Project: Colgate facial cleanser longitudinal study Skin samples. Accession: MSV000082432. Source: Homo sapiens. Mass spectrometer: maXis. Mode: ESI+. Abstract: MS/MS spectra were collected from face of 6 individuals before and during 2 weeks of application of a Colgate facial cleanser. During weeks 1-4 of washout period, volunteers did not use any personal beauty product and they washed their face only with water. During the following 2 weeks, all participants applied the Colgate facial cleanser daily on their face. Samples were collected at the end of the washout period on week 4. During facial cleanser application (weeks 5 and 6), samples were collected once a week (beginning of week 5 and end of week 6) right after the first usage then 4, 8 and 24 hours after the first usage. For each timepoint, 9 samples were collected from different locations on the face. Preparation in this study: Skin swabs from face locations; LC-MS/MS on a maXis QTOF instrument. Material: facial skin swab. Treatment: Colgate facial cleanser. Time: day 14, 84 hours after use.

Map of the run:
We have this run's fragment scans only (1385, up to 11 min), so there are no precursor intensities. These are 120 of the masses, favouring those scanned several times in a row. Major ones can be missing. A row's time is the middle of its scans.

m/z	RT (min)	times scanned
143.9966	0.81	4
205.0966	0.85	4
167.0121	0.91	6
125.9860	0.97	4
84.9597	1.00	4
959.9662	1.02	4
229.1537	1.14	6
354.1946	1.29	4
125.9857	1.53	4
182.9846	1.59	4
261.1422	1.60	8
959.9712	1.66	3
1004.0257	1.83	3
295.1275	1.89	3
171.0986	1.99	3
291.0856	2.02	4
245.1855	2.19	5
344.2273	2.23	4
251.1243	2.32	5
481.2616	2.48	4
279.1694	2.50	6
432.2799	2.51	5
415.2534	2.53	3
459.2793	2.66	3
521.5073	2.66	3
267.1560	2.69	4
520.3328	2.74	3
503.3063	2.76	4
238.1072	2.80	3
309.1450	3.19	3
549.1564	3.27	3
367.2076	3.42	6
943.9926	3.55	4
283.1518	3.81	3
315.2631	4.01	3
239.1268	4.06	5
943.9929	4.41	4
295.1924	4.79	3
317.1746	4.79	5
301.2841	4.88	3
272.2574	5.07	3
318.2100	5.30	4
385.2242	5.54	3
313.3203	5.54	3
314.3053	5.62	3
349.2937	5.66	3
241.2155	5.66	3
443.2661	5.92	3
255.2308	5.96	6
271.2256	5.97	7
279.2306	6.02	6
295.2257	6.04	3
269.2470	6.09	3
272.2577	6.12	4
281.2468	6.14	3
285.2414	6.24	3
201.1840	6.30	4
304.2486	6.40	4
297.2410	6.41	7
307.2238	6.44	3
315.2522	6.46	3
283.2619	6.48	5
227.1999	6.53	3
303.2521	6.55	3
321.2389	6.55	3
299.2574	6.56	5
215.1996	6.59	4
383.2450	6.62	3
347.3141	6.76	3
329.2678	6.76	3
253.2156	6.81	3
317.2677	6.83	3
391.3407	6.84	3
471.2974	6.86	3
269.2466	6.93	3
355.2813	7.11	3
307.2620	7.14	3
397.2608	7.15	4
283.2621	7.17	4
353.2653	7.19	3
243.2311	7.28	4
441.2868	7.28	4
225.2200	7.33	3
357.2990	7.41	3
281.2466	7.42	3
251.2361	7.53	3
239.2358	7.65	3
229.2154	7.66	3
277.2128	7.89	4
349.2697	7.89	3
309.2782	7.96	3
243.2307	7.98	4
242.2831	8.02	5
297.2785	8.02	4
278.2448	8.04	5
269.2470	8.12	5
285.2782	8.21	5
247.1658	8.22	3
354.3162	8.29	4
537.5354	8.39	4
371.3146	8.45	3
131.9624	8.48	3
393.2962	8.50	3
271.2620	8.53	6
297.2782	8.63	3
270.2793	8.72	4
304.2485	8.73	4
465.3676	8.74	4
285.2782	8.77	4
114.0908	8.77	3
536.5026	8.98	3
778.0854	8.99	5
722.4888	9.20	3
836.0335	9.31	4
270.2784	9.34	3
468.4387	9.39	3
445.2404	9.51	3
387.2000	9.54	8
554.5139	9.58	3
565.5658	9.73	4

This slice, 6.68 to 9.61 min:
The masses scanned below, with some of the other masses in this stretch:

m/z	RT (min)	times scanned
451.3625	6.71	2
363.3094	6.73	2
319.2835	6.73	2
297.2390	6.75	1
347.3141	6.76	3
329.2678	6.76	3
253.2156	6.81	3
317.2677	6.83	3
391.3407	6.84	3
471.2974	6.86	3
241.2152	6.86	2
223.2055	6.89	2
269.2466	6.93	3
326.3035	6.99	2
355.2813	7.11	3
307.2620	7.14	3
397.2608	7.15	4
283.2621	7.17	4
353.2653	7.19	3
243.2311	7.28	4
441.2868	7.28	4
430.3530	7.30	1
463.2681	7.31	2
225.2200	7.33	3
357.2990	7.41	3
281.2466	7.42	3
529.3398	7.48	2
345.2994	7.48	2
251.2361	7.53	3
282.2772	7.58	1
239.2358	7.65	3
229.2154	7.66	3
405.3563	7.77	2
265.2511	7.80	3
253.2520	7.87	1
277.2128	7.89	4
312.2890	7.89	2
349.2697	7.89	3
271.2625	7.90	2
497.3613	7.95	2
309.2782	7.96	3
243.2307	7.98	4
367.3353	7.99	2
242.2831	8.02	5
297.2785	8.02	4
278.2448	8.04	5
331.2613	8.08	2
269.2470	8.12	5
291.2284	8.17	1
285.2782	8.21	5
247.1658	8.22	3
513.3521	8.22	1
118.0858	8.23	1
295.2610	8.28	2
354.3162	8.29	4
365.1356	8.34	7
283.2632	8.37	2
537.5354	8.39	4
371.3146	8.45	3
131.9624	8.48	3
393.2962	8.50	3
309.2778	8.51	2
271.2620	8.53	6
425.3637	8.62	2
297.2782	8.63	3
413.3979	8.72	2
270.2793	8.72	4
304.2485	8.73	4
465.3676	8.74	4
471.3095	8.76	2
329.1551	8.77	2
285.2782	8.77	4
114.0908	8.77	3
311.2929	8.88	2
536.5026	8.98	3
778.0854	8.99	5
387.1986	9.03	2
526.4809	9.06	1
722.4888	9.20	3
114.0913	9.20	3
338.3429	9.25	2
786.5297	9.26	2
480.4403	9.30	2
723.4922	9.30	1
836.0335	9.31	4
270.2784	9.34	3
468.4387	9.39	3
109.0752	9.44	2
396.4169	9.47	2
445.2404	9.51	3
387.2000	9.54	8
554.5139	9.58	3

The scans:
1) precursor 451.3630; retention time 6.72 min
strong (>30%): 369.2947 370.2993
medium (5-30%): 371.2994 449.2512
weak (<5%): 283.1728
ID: Ion formula C24H51O7+; adduct and structure open. This scan alone may not settle the call. Some main peaks are unassigned, so the spectrum may be mixed.

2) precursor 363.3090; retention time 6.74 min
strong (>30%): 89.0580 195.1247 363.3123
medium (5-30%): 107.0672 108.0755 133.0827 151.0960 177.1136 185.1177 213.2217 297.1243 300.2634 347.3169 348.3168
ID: Best ion formula, uncertain: C20H43O5+.

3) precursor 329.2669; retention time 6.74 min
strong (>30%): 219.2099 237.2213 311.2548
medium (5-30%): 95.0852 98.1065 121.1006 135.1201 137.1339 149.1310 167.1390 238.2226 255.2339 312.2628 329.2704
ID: C19H37O4+; most likely C19H36O4 as [M+H]+. No structure assigned. This scan alone may not settle the call. (p = 0.82).
Annotated peaks: 329.2704 precursor; 237.2213 C16H29O+ (C3H8O3 lost); 219.2099 C16H27+; 149.1310 C11H17+; 121.1006 C9H13+; 95.0852 C7H11+

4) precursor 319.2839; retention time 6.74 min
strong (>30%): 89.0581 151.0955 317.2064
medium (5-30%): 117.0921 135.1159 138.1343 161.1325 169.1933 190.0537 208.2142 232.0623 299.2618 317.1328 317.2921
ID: C18H39O4+; most likely C18H38O4 as [M+H]+. No structure assigned. Some main peaks are unassigned, so the spectrum may be mixed.

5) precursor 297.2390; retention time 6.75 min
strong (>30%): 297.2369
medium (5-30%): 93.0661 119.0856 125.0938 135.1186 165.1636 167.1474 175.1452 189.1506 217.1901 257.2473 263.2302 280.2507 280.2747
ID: Ion formula C16H34NaO3+; adduct and structure open. Another ion of the same compound would help confirm this.

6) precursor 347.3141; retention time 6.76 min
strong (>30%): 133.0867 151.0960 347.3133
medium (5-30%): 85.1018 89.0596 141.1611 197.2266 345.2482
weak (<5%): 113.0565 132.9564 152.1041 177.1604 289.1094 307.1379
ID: Likely 2-[2-(2-tetradecoxyethoxy)ethoxy]ethanol, CCCCCCCCCCCCCCOCCOCCOCCO or a close isomer (C20H42O4, [M+H]+). (p = 0.70).
Annotated peaks: 347.3133 precursor; 197.2266 C14H29+ (C6H14O4 lost); 151.0960 C6H15O4+ (C14H28 lost); 85.1018 C6H13+

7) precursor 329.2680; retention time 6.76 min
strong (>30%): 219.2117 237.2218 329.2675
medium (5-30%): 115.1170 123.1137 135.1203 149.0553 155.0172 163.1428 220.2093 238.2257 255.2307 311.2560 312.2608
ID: A weak lead: MG 16:1, C19H36O4, [M+H]+. (p = 0.57).
Annotated peaks: 329.2675 precursor; 311.2560 C19H35O3+ (H2O lost); 255.2307 C16H31O2+ (C3H6O2 lost); 237.2218 C16H29O+ (C3H8O3 lost); 219.2117 C16H27+

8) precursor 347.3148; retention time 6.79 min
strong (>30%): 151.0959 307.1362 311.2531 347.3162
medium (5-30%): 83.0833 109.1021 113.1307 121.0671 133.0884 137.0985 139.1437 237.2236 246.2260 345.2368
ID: Best ion formula, uncertain: C20H43O4+. This scan alone may not settle the call. Some main peaks are unassigned, so the spectrum may be mixed.

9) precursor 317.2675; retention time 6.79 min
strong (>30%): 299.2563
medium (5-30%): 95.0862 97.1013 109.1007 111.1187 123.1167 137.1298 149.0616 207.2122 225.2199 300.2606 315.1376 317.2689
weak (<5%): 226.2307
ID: C18H37O4+; most likely C18H36O4 as [M+H]+. No structure assigned. This scan alone may not settle the call. (p = 0.91).
Annotated peaks: 317.2689 precursor; 299.2563 C18H35O3+ (H2O lost); 225.2199 C15H29O+ (C3H8O3 lost); 123.1167 C9H15+; 109.1007 C8H13+; 97.1013 C7H13+; 95.0862 C7H11+

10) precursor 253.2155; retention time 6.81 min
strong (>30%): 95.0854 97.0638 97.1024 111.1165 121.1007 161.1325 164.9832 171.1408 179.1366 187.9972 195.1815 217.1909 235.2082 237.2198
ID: Fragments with one fitting formula: 121.1007 C9H13+, 111.1165 C8H15+, 95.0854 C7H11+. No confident formula. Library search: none.

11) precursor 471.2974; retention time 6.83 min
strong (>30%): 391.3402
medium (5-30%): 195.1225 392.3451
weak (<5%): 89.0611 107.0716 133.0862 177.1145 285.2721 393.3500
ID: Likely CCCCCCCCCCCCCCOCCOCCOCCOCCOS(=O)(=O)O or a close isomer (C22H46O8S, [M+H]+). (p = 0.72).
Annotated peaks: 391.3402 C22H47O5+ (SO3 lost); 195.1225 C8H19O5+; 133.0862 C6H13O3+

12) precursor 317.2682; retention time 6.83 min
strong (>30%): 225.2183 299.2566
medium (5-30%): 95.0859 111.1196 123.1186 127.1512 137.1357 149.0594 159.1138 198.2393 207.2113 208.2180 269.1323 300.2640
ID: C18H37O4+; most likely C18H36O4 as [M+H]+. No structure assigned. This scan alone may not settle the call. (p = 0.91).
Annotated peaks: 299.2566 C18H35O3+ (H2O lost); 207.2113 C15H27+; 95.0859 C7H11+

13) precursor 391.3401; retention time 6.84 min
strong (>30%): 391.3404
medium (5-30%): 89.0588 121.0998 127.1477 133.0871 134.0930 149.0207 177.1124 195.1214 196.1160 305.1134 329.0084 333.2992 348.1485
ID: C22H47O5+; most likely C22H46O5 as [M+H]+. No structure assigned. This scan alone may not settle the call. (p = 0.89).
Candidates for C22H46O5 [M+H]+, with the chance of each: 2-[2-[2-(2-tetradecoxyethoxy)ethoxy]ethoxy]ethanol, CCCCCCCCCCCCCCOCCOCCOCCOCCO: 0.31; 2-[2-[2-(2-tetradecan-6-yloxyethoxy)ethoxy]ethoxy]ethanol, CCCCCCCCC(CCCCC)OCCOCCOCCOCCO: 0.06; 2-[2-[2-(2-tetradecan-7-yloxyethoxy)ethoxy]ethoxy]ethanol, CCCCCCCC(CCCCCC)OCCOCCOCCOCCO: 0.04; 1-[2-[2-[2-(2-heptoxyethoxy)ethoxy]ethoxy]ethoxy]heptane, CCCCCCCOCCOCCOCCOCCOCCCCCCC: 0.03; 1-[2-[2-[2-(2-hexoxyethoxy)ethoxy]ethoxy]ethoxy]octane, CCCCCCCCOCCOCCOCCOCCOCCCCCC: 0.03; not listed: 0.53
Annotated peaks: 391.3404 precursor; 333.2992 C19H41O4+ (C3H6O lost); 195.1214 C8H19O5+ (C14H28 lost); 127.1477 C9H19+; 121.0998 C9H13+

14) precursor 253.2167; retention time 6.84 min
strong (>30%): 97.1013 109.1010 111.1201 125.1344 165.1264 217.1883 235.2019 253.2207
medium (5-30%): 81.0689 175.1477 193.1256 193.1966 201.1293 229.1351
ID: Best ion formula, uncertain: C16H29O2+. May be an in-source fragment. Some main peaks are unassigned, so the spectrum may be mixed.

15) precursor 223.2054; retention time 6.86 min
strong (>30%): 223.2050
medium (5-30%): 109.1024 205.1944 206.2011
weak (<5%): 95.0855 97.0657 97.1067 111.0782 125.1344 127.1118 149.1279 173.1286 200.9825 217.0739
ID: C15H27O+; most likely C15H26O as [M+H]+. No structure assigned. (p = 0.84).
Candidates for C15H26O [M+H]+, with the chance of each: Guaiol(-), CC1CCC(C(C)(C)O)CC2=C1CCC2C: 0.44; 1,2,2,4-tetramethyltricyclo[5.3.1.03,8]undecan-3-ol, CC1CCC2CC3(C)CCC2C1(O)C3(C)C: 0.08; Maalioxide, CC12CCCC3C1C(C)(CCC2)OC3(C)C: 0.04; not listed: 0.44
Annotated peaks: 223.2050 precursor; 205.1944 C15H25+ (H2O lost); 127.1118 C8H15O+ (C7H12 lost); 97.0657 C6H9O+ (C9H18 lost); 95.0855 C7H11+ (C8H16O lost)

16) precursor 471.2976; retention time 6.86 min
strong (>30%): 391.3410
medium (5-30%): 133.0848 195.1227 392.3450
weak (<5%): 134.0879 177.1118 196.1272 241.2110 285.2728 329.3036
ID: Likely CCCCCCCCCCCCCCOCCOCCOCCOCCOS(=O)(=O)O or a close isomer (C22H46O8S, [M+H]+). (p = 0.71).
Annotated peaks: 391.3410 C22H47O5+ (SO3 lost); 195.1227 C8H19O5+; 177.1118 C8H17O4+; 133.0848 C6H13O3+

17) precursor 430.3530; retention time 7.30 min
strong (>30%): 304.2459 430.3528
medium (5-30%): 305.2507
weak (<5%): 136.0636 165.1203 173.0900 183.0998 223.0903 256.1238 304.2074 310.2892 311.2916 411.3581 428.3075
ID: Formula candidates: C24H48NO5+, score 0.35. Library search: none.

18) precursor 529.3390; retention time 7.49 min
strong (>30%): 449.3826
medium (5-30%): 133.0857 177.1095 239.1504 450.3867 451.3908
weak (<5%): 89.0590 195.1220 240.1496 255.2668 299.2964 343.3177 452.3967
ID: C25H53O9S+; most likely C25H52O9S as [M+H]+. No structure assigned. (p = 0.92).
Candidates for C25H52O9S [M+H]+, with the chance of each: CCCCCCCCCCCCCCCOCCOCCOCCOCCOCCOS(=O)(=O)O: 0.46; not listed: 0.54
Annotated peaks: 449.3826 C25H53O6+ (SO3 lost); 343.3177 C21H43O3+ (C4H10O6S lost); 239.1504 C10H23O6+; 133.0857 C6H13O3+; 89.0590 C4H9O2+

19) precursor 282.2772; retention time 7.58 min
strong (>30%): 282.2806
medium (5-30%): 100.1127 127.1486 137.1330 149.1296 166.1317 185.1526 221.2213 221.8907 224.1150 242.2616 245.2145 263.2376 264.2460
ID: No confident formula. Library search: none.

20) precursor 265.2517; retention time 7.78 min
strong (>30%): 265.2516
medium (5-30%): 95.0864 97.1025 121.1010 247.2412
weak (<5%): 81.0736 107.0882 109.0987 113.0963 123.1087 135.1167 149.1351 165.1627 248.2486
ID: Ion formula C18H33O+; adduct and structure open. (p = 1.00).
Annotated peaks: 265.2516 precursor; 247.2412 C18H31+ (H2O lost); 165.1627 C12H21+ (C6H12O lost); 135.1167 C10H15+ (C8H18O lost); 121.1010 C9H13+ (C9H20O lost); 113.0963 C7H13O+ (C11H20 lost); 95.0864 C7H11+ (C11H22O lost)

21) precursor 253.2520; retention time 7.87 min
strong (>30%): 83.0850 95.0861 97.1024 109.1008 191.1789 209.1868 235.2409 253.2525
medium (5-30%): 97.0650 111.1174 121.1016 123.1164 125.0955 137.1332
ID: Ion formula C17H33O+; adduct and structure open. (p = 1.00).
Annotated peaks: 253.2525 precursor; 235.2409 C17H31+ (H2O lost); 191.1789 C14H23+; 137.1332 C10H17+ (C7H16O lost); 125.0955 C8H13O+ (C9H20 lost); 123.1164 C9H15+ (C8H18O lost); 121.1016 C9H13+; 111.1174 C8H15+ (C9H18O lost); 109.1008 C8H13+ (C9H20O lost); 97.0650 C6H9O+ (C11H24 lost); 95.0861 C7H11+ (C10H22O lost); 83.0850 C6H11+ (C11H22O lost)

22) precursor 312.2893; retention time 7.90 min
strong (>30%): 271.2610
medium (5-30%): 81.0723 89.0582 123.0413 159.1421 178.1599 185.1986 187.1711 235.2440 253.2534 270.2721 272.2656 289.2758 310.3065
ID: Ion formula C19H38NO2+; adduct and structure open. (p = 0.97).
Annotated peaks: 271.2610 C17H35O2+ (C2H3N lost); 253.2534 C17H33O+ (C2H5NO lost)

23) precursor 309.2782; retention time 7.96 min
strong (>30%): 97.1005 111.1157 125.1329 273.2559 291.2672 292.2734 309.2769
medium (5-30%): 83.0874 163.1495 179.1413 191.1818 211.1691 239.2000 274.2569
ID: [M+H]+ of FA 20:2, C20H36O2. (p = 0.93).
Annotated peaks: 309.2769 precursor; 291.2672 C20H35O+ (H2O lost); 273.2559 C20H33+ (2 H2O lost); 239.2000 C15H27O2+ (C5H10 lost); 211.1691 C13H23O2+ (C7H14 lost); 179.1413 C12H19O+ (C8H18O lost); 125.1329 C9H17+ (C11H20O2 lost); 111.1157 C8H15+ (C12H22O2 lost); 97.1005 C7H13+

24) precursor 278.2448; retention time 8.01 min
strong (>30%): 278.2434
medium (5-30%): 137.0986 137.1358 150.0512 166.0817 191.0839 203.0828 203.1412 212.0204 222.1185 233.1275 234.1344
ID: Best ion formula, uncertain: C16H33NNaO+. Another ion of the same compound would help confirm this.

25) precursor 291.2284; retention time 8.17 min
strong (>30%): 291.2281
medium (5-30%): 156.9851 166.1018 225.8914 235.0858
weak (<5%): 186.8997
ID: Best ion formula, uncertain: C17H32NaO2+. Another ion of the same compound would help confirm this.

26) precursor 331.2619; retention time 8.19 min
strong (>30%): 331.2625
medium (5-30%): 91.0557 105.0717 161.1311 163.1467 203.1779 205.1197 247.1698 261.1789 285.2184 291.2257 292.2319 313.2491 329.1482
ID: Ion formula C22H35O2+; adduct and structure open.

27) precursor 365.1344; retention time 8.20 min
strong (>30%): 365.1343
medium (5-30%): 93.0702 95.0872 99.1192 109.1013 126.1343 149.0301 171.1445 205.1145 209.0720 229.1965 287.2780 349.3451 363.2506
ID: Best ion formula, uncertain: C20H22NaO5+. This scan alone may not settle the call.

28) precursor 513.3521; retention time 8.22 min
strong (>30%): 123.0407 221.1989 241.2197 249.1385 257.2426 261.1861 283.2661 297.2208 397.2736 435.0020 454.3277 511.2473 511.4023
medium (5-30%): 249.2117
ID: Best ion formula, uncertain: C32H49O5+. This scan alone may not settle the call. Some main peaks are unassigned, so the spectrum may be mixed.

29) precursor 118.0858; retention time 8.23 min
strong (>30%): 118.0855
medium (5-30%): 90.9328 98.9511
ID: Best ion formula, uncertain: C5H12NO2+.

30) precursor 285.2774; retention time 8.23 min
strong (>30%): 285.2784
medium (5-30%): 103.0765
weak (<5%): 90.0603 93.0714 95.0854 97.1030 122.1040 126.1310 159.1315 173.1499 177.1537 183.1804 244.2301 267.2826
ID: Best ion formula, uncertain: C18H37O2+.

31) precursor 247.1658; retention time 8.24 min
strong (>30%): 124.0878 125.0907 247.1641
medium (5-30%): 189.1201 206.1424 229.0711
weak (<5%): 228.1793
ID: Ion formula C12H19N6+; adduct and structure open. This scan alone may not settle the call. (p = 0.97).
Annotated peaks: 247.1641 precursor; 124.0878 C6H10N3+ (C6H9N3 lost)

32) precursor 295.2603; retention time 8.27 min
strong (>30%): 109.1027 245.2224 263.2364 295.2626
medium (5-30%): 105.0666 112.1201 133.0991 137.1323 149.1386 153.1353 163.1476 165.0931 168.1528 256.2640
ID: Ion formula C19H35O2+; adduct and structure open. This scan alone may not settle the call. Some main peaks are unassigned, so the spectrum may be mixed.

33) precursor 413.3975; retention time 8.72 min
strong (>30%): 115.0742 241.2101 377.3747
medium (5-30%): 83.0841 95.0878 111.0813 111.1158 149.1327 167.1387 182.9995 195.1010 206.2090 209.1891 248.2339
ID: Best ion formula, uncertain: C26H53O3+.

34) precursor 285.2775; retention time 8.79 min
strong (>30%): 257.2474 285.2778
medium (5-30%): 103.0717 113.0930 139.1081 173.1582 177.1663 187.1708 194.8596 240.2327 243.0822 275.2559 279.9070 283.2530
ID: [M+H]+ of C18H36O2: ethyl hexadecanoate, CCCCCCCCCCCCCCCC(=O)OCC, or an isomer much like it. (p = 1.00).
Candidates for C18H36O2 [M+H]+, with the chance of each: ethyl hexadecanoate, CCCCCCCCCCCCCCCC(=O)OCC: 0.44; not listed: 0.56
Annotated peaks: 285.2778 precursor; 257.2474 C16H33O2+ (C2H4 lost)

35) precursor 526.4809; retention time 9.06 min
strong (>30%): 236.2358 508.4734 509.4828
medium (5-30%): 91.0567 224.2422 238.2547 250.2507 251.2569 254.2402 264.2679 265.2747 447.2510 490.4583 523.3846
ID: Ion formula C32H64NO4+; adduct and structure open. (p = 0.98). Likely class: Sphingolipids.
Annotated peaks: 508.4734 C32H62NO3+ (H2O lost); 490.4583 C32H60NO2+ (2 H2O lost); 264.2679 C18H34N+; 250.2507 C17H32N+; 236.2358 C16H30N+

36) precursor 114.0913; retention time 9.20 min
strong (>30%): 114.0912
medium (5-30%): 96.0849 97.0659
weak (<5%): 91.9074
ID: Ion formula C6H12NO+; adduct and structure open. (p = 0.98).
Annotated peaks: 114.0912 precursor; 97.0659 C6H9O+ (NH3 lost)

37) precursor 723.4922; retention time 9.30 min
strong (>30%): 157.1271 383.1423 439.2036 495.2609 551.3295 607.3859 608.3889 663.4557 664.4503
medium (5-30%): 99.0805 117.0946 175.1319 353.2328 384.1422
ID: No confident formula. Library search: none.

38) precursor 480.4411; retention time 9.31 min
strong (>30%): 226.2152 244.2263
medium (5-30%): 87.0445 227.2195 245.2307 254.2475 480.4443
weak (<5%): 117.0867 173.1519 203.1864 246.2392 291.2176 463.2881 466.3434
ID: Ion formula C30H58NO3+; adduct and structure open. (p = 0.98).
Annotated peaks: 480.4443 precursor; 254.2475 C16H32NO+; 244.2263 C14H30NO2+; 226.2152 C14H28NO+; 87.0445 C4H7O2+

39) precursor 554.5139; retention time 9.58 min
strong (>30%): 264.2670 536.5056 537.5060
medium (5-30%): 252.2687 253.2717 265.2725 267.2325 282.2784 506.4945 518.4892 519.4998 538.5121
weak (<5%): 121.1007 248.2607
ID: C34H68NO4+; most likely C34H67NO4 as [M+H]+. No structure assigned. (p = 0.97).
Annotated peaks: 536.5056 C34H66NO3+ (H2O lost); 518.4892 C34H64NO2+ (2 H2O lost); 506.4945 C33H64NO2+ (CH4O2 lost); 282.2784 C18H36NO+; 267.2325 C17H31O2+; 264.2670 C18H34N+; 252.2687 C17H34N+; 121.1007 C9H13+

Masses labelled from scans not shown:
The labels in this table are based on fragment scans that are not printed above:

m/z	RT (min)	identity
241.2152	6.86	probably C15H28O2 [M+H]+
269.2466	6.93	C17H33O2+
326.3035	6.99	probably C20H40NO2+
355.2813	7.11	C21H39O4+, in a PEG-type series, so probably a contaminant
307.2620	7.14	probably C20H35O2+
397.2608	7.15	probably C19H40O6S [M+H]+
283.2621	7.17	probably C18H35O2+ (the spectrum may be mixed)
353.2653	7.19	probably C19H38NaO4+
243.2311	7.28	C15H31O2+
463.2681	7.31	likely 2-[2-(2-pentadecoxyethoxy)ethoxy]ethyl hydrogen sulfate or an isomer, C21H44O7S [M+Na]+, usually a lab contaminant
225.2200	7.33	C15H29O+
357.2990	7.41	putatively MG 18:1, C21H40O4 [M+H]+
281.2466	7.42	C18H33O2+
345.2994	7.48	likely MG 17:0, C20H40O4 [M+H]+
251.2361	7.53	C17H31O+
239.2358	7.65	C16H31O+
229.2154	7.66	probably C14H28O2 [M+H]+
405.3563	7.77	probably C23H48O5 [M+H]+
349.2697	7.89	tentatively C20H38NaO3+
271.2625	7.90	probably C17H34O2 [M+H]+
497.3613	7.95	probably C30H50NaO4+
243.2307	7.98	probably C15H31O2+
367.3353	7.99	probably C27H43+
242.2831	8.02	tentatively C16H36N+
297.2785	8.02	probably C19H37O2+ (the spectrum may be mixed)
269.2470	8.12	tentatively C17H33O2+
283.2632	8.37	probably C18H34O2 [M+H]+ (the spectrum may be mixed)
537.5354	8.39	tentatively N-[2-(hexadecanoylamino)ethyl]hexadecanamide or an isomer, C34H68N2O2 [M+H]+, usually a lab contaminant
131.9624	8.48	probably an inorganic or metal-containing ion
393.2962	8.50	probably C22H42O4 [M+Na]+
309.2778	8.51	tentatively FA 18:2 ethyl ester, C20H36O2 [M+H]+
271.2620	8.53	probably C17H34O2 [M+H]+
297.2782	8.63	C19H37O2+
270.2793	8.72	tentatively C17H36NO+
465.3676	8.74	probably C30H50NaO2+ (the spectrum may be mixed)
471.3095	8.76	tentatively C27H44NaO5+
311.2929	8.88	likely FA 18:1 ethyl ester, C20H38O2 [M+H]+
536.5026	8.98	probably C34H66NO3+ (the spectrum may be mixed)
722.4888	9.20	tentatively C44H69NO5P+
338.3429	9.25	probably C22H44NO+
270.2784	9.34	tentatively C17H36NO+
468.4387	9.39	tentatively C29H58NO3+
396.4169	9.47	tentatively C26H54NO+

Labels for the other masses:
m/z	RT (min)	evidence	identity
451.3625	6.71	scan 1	probably C24H51O7+ (the spectrum may be mixed), in a PEG-type series, so probably a contaminant
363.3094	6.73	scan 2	tentatively C20H43O5+, in a PEG-type series, so probably a contaminant
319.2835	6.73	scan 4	probably C18H38O4 [M+H]+ (the spectrum may be mixed), in a PEG-type series, so probably a contaminant
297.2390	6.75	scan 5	probably C16H34NaO3+
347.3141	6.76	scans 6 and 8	likely 2-[2-(2-tetradecoxyethoxy)ethoxy]ethanol or an isomer, C20H42O4 [M+H]+, usually a lab contaminant
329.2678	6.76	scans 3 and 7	tentatively MG 16:1, C19H36O4 [M+H]+
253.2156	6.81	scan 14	tentatively C16H29O2+ (the spectrum may be mixed)
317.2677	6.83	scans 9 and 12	probably C18H36O4 [M+H]+
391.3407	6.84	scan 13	probably C22H46O5 [M+H]+
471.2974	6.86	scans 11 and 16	likely CCCCCCCCCCCCCCOCCOCCOCCOCCOS(=O)(=O)O or an isomer, C22H46O8S [M+H]+, usually a lab contaminant
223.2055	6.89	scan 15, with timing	probably [M+H-H2O]+ of the molecule that gives 241.2152 (C15H28O2)
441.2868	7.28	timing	probably [M+H]+ of the molecule that gives 463.2681 (C21H44O7S), usually a lab contaminant
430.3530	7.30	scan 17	not assigned
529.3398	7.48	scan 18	probably C25H52O9S [M+H]+
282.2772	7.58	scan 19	not assigned
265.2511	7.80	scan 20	C18H33O+
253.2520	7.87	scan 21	C17H33O+
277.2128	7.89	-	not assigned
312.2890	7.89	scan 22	C19H38NO2+
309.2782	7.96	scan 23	FA 20:2, C20H36O2 [M+H]+
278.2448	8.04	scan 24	tentatively C16H33NNaO+
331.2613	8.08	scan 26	probably C22H35O2+
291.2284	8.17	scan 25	tentatively C17H32NaO2+
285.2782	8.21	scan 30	tentatively C18H37O2+
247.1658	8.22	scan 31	probably C12H19N6+
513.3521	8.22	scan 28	tentatively C32H49O5+ (the spectrum may be mixed)
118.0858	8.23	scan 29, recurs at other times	tentatively C5H12NO2+ (perhaps background, or a peak's tail)
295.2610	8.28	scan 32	probably C19H35O2+ (the spectrum may be mixed)
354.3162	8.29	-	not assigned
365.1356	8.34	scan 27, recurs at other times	tentatively C20H22NaO5+ (perhaps background, or a peak's tail)
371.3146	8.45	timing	probably [M+H]+ of the molecule that gives 393.2962 (C22H42O4)
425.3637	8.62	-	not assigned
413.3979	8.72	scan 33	tentatively C26H53O3+
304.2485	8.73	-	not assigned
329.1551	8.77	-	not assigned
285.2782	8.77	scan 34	ethyl hexadecanoate or an isomer, C18H36O2 [M+H]+
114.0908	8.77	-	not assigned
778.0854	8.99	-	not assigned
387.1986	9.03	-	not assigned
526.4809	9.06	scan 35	C32H64NO4+
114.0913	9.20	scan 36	C6H12NO+
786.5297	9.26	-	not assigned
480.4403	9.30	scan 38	C30H58NO3+
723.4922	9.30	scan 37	not assigned
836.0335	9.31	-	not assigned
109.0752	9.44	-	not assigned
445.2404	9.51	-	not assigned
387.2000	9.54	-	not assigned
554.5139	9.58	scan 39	probably C34H67NO4 [M+H]+

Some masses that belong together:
- At 6.86 min, 2 masses probably come from one molecule, C15H28O2: 241.2152 [M+H]+ and 223.2055 [M+H-H2O]+.
- At 7.31 min, 2 masses probably come from one molecule, likely 2-[2-(2-pentadecoxyethoxy)ethoxy]ethyl hydrogen sulfate or an isomer (C21H44O7S), usually a lab contaminant: 463.2681 [M+Na]+ and 441.2868 [M+H]+.
- At 8.50 min, 2 masses probably come from one molecule, C22H42O4: 393.2962 [M+Na]+ and 371.3146 [M+H]+.